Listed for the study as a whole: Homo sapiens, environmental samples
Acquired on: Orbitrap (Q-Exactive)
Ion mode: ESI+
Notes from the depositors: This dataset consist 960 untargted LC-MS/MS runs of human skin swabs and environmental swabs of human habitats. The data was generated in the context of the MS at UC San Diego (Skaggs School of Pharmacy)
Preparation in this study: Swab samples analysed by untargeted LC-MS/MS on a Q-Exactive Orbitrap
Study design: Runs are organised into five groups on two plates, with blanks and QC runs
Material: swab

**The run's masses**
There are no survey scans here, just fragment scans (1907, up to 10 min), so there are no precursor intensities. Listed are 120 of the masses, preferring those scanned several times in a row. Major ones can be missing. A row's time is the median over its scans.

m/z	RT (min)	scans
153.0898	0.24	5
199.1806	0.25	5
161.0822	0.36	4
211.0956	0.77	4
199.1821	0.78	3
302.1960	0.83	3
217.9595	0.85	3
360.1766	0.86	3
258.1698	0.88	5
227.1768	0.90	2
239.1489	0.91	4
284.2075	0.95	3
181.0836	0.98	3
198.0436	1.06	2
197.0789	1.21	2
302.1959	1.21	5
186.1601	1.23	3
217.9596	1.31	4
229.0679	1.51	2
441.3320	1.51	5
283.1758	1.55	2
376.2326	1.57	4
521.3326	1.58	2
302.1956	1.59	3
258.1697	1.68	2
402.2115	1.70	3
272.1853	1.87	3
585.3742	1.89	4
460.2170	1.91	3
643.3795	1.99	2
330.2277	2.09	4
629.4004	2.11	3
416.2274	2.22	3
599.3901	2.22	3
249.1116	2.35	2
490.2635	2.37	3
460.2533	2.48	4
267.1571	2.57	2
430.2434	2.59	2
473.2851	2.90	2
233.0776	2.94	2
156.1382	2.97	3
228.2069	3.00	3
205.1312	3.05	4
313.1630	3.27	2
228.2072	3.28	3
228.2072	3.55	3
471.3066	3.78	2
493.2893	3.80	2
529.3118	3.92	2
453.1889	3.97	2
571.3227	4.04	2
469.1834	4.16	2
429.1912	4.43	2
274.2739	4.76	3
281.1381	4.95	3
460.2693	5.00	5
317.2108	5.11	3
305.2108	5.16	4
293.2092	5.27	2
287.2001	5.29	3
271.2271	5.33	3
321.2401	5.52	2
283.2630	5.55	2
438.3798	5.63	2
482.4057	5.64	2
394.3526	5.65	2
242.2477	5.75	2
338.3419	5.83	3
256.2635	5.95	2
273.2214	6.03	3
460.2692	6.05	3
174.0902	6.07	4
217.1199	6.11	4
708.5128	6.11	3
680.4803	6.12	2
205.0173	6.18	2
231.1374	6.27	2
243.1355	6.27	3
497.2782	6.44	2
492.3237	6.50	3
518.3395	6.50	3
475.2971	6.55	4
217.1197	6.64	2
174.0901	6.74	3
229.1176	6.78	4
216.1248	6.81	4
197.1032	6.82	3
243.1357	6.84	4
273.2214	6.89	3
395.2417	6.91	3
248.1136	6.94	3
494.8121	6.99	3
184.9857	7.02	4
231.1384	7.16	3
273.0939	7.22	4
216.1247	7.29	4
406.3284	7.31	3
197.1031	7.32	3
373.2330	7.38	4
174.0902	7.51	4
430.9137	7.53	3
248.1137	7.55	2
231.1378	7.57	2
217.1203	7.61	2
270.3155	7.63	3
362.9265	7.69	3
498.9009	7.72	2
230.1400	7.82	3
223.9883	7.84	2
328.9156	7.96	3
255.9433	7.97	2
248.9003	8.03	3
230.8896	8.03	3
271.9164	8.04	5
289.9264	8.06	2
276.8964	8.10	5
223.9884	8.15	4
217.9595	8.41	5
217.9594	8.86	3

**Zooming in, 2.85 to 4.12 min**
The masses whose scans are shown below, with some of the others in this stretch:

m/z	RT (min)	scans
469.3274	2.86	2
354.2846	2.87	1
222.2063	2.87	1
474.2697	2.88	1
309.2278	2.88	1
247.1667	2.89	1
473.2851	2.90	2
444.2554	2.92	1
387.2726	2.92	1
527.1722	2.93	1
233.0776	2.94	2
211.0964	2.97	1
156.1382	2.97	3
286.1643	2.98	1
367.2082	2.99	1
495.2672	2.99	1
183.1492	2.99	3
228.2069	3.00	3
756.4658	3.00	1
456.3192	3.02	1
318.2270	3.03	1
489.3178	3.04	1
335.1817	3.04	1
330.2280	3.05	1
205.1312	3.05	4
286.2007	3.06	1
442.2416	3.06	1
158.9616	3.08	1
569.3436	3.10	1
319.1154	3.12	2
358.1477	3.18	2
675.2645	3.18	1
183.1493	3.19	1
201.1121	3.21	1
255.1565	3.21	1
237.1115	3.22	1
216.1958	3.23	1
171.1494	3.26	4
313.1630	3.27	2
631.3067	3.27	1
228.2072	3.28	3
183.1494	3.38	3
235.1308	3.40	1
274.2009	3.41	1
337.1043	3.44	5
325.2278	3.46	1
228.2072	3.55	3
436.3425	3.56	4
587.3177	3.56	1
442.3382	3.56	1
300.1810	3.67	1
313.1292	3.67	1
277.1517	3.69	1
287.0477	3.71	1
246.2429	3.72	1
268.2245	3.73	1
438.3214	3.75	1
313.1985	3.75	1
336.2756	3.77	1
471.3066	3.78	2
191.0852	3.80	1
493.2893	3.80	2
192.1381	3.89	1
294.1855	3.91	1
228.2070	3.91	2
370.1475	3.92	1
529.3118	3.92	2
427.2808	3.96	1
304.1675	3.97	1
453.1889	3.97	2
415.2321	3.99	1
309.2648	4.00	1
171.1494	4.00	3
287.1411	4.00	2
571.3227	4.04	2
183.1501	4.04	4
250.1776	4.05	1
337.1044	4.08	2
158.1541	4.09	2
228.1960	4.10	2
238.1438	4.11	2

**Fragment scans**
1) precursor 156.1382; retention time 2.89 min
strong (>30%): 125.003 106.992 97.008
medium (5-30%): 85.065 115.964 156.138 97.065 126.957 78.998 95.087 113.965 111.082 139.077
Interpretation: Precursor loses C3H9N to 97.065. Composition C9H18NO+; not identified further. This scan alone may not settle the call. Some main peaks are unassigned, so the spectrum may be mixed.

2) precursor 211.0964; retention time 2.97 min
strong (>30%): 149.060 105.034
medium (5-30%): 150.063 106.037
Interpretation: Assigned ions: 149.060 C9H9O2+, 105.034 C7H5O+. Likely 2-(2-Hydroxyethoxy)ethyl benzoate, O=C(OCCOCCO)c1ccccc1 (C11H14O4, [M+H]+). (p = 0.76). Likely class: Benzene and substituted derivatives.
Ranked candidates for C11H14O4 [M+H]+:
2-(2-Hydroxyethoxy)ethyl benzoate, O=C(OCCOCCO)c1ccccc1 0.76
none of these 0.24

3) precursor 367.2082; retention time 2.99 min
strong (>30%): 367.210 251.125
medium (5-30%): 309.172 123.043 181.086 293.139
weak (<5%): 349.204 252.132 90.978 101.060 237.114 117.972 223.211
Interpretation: Ion C18H32NaO6+, likely [M+Na]+ of C18H32O6; structure open. (p = 0.84)

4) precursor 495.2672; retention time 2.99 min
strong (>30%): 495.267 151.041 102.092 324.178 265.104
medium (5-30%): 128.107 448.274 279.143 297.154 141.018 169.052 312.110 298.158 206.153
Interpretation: Fragments with one fitting formula: 128.107 C7H14NO+, 102.092 C5H12NO+. Formula: undetermined. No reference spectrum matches.

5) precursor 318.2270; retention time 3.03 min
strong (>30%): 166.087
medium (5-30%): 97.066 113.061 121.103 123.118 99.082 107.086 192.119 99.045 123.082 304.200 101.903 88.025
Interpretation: Assigned product ions: 166.087 C9H12NO2+, 113.061 C6H9O2+, 97.066 C6H9O+. Tentative composition C16H32NO5+. (p = 0.61)

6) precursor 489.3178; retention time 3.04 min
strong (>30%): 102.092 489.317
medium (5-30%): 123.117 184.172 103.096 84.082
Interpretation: Fragments with one fitting formula: 123.117 C9H15+, 102.092 C5H12NO+. Tentative formulas, best first: C24H45N2O8+ 0.09. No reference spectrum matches.

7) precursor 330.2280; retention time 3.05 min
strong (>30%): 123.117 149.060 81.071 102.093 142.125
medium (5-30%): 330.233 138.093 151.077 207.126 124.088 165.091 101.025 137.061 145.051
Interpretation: Tentative composition C17H32NO5+. This scan alone may not settle the call. (p = 0.68)

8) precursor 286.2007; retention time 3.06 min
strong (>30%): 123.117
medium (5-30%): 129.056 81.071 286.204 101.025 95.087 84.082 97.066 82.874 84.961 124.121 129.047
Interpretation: Ion C15H28NO4+, likely [M+NH4]+ of C15H24O4; structure open. This scan alone may not settle the call. (p = 0.78)

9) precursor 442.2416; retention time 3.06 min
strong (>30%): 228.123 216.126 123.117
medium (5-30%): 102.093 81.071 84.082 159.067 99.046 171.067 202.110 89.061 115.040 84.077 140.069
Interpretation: Fragments with one fitting formula: 159.067 C8H7N4+, 123.117 C9H15+. Formula: undetermined. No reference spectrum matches.

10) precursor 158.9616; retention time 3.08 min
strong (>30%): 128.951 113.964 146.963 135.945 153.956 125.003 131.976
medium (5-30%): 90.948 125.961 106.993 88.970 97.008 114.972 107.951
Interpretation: Likely salt cluster ion. (p = 0.80)

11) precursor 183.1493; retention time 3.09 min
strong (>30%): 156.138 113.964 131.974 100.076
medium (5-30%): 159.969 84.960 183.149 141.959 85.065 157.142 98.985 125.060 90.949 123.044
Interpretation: Precursor loses HCN to 156.138. Tentative composition C10H19N2O+. This scan alone may not settle the call. Some main peaks are unassigned, so the spectrum may be mixed.

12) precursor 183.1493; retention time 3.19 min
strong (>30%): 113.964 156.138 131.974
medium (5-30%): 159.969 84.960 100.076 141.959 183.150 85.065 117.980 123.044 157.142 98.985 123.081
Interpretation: Precursor loses HCN to 156.138. Tentative composition C10H19N2O+. This scan alone may not settle the call. Some main peaks are unassigned, so the spectrum may be mixed.

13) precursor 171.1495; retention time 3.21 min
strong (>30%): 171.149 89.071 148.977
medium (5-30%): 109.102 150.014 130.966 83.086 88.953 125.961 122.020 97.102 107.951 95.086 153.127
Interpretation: Peaks explained: 109.102 C8H13+, 97.102 C7H13+, 95.086 C7H11+, 89.071 C3H9N2O+, 83.086 C6H11+. Tentative composition C9H19N2O+.

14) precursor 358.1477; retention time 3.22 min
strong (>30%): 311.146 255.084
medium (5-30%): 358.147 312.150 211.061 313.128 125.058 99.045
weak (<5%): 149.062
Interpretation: Tentative formulas, best first: C20H24NO3S+ 0.11. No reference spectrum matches.

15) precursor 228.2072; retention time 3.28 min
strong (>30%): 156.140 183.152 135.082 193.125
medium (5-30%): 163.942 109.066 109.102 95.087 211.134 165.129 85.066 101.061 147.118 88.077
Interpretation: Tentative composition C12H26N3O+. This scan alone may not settle the call.

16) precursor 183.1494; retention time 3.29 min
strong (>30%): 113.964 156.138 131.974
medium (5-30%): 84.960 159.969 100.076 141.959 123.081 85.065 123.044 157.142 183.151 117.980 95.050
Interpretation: Precursor loses HCN to 156.138. Tentative composition C10H19N2O+. This scan alone may not settle the call. Some main peaks are unassigned, so the spectrum may be mixed.

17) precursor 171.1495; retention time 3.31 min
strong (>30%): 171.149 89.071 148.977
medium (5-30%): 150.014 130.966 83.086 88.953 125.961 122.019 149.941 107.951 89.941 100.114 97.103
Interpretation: Peaks explained: 89.071 C3H9N2O+, 83.086 C6H11+. Tentative composition C9H19N2O+.

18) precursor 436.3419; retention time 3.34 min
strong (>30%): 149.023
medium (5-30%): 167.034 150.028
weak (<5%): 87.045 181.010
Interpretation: Peaks explained: 167.034 C8H7O4+, 149.023 C8H5O3+. Ion C26H46NO4+, likely [M+NH4]+ of C26H42O4; structure open. (p = 0.83). Likely class: Benzene and substituted derivatives.
Ranked candidates for C26H42O4 [M+NH4]+:
Dinonyl phthalate, CCCCCCCCCOC(=O)c1ccccc1C(=O)OCCCCCCCCC 0.10
dinonan-2-yl benzene-1,3-dicarboxylate, CCCCCCCC(C)OC(=O)c1cccc(C(=O)OC(C)CCCCCCC)c1 0.03
Di(2,6-dimethyl-4-heptyl) phthalate, CC(C)CC(CC(C)C)OC(=O)c1ccccc1C(=O)OC(CC(C)C)CC(C)C 0.03
none of these 0.84

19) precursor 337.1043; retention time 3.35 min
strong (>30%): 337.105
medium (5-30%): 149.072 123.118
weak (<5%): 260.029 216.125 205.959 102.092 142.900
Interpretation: Composition C18H18NaO5+; not identified further. Another ion of the same compound would help confirm this.

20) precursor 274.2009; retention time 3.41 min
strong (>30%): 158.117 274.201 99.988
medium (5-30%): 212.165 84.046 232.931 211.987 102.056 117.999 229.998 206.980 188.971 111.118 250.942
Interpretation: Tentative composition C14H28NO4+. This scan alone may not settle the call. (p = 0.88)

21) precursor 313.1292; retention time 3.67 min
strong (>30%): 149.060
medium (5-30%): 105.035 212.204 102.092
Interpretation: Tentative formulas, best first: C16H17N4O3+ 0.12; C15H21O7+ 0.09. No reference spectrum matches.

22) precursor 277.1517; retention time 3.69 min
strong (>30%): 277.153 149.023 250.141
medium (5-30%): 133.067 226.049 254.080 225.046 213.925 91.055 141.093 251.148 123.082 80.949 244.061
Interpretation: Precursor loses HCN to 250.141. Formula: undetermined. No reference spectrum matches.

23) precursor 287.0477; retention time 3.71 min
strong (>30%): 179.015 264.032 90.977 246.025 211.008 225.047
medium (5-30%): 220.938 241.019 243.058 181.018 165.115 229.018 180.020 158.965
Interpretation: Probably not a sample metabolite as such: iron adduct ion, FeC13H15N2O2+. (p = 0.63)

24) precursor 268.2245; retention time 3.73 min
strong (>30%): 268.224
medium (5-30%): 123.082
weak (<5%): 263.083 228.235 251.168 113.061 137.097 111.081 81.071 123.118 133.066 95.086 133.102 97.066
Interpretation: Tentative composition C14H31NNaO2+. Another ion of the same compound would help confirm this.

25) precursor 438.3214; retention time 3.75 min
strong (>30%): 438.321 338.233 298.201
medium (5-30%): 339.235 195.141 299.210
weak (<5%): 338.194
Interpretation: Tentative composition C25H44NO5+. Another ion of the same compound would help confirm this. (p = 0.51)

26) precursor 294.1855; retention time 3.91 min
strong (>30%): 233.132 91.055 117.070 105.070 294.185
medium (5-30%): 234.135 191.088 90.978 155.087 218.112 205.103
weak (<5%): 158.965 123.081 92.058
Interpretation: Tentative formulas, best first: C20H24NO+ 0.90. If right, neutral C20H23NO, [M+H]+. Assuming C20H24NO+: assigned product ions: 233.132 C18H17+, 91.055 C7H7+. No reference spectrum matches.

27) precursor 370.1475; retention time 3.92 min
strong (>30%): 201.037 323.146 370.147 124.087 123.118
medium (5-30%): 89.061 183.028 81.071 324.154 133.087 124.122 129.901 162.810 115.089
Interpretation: Fragments with one fitting formula: 133.087 C6H13O3+, 124.087 C6H10N3+. Formula: undetermined. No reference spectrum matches.

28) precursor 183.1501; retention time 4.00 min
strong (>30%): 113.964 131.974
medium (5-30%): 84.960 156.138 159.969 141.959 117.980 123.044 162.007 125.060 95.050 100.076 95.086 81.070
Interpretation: Fragments with one fitting formula: 156.138 C9H18NO+, 100.076 C5H10NO+, 95.086 C7H11+, 95.050 C6H7O+, 81.070 C6H9+. Formula: undetermined. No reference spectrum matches.

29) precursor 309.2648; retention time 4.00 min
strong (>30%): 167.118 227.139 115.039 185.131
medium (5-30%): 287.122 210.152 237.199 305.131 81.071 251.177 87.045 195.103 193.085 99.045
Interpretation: Fragments with one fitting formula: 87.045 C4H7O2+. Formula: undetermined. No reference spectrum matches.

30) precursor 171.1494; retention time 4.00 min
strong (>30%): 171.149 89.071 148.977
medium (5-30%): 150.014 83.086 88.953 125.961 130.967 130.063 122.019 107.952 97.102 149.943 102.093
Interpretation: Peaks explained: 89.071 C3H9N2O+, 83.086 C6H11+. Ion C9H19N2O+, likely [M+H]+ of C9H18N2O; structure open.

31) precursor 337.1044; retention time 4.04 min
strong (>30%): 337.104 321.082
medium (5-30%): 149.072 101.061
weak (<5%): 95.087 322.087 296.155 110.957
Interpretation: Composition C18H18NaO5+; not identified further. Another ion of the same compound would help confirm this.

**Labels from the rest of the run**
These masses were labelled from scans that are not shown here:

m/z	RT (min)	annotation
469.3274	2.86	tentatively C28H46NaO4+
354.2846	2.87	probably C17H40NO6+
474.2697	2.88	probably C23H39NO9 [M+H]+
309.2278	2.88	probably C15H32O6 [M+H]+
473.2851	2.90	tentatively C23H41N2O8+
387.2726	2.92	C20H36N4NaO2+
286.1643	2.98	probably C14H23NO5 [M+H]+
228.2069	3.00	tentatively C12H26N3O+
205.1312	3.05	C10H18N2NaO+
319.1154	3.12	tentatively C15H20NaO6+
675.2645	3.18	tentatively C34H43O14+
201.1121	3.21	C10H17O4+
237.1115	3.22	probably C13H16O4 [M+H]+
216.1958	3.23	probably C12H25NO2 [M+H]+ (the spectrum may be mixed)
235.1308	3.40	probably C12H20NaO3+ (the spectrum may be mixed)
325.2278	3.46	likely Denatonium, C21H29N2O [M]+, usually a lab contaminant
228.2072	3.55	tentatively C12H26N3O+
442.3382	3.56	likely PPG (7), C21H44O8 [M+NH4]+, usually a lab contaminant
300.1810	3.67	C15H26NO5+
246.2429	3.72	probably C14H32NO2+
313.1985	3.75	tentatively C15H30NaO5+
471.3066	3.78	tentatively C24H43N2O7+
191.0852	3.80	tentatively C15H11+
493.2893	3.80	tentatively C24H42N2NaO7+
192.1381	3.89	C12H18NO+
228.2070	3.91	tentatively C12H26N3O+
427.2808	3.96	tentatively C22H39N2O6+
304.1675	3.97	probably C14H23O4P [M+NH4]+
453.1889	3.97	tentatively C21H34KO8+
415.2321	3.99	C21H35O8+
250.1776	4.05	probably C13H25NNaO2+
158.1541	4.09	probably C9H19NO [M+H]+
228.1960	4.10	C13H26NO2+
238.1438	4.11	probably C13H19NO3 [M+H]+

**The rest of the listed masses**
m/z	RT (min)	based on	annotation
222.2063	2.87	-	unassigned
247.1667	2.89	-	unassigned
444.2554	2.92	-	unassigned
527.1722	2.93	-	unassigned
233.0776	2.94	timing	probably [M+Na]+ of the molecule that gives 211.0964 (likely 2-(2-Hydroxyethoxy)ethyl benzoate), usually a lab contaminant
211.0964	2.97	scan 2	likely 2-(2-Hydroxyethoxy)ethyl benzoate, C11H14O4 [M+H]+, usually a lab contaminant
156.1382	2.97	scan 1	probably C9H18NO+ (the spectrum may be mixed)
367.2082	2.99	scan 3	probably C18H32O6 [M+Na]+
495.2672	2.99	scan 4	unassigned
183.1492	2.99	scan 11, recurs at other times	tentatively C10H19N2O+ (the spectrum may be mixed) (perhaps background, or a peak's tail)
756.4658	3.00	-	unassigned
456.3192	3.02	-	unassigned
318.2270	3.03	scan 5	tentatively C16H32NO5+
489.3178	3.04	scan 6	unassigned
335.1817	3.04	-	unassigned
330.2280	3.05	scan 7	tentatively C17H32NO5+
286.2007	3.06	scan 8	probably C15H24O4 [M+NH4]+
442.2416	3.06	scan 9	unassigned
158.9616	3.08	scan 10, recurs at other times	probably a salt cluster ion (perhaps background, or a peak's tail)
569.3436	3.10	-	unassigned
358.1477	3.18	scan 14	unassigned
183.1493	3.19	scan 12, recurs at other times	tentatively C10H19N2O+ (the spectrum may be mixed) (perhaps background, or a peak's tail)
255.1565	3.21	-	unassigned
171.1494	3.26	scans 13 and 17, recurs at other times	tentatively C9H19N2O+ (perhaps background, or a peak's tail)
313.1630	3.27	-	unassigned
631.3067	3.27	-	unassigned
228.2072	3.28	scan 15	tentatively C12H26N3O+
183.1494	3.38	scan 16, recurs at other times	tentatively C10H19N2O+ (the spectrum may be mixed) (perhaps background, or a peak's tail)
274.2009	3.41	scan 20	tentatively C14H28NO4+
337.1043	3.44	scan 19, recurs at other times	probably C18H18NaO5+ (perhaps background, or a peak's tail)
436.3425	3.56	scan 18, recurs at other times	probably C26H42O4 [M+NH4]+ (perhaps background, or a peak's tail)
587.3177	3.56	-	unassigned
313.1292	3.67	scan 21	unassigned
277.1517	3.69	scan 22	unassigned
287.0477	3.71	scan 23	probably an iron adduct ion
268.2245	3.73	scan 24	tentatively C14H31NNaO2+
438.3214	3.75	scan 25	tentatively C25H44NO5+
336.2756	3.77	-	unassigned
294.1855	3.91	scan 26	unassigned
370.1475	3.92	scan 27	unassigned
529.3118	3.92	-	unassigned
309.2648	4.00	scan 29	unassigned
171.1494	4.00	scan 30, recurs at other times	probably C9H18N2O [M+H]+ (perhaps background, or a peak's tail)
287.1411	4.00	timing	probably [M+H]+ of the molecule that gives 304.1675 (C14H23O4P)
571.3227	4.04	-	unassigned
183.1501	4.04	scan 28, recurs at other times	unassigned (perhaps background, or a peak's tail)
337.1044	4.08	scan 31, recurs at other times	probably C18H18NaO5+ (perhaps background, or a peak's tail)

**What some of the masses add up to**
- At 2.97 min, 2 masses probably come from one molecule, likely 2-(2-Hydroxyethoxy)ethyl benzoate (C11H14O4), usually a lab contaminant: 211.0964 [M+H]+ and 233.0776 [M+Na]+.
- At 3.97 min, 2 masses probably come from one molecule, C14H23O4P: 304.1675 [M+NH4]+ and 287.1411 [M+H]+.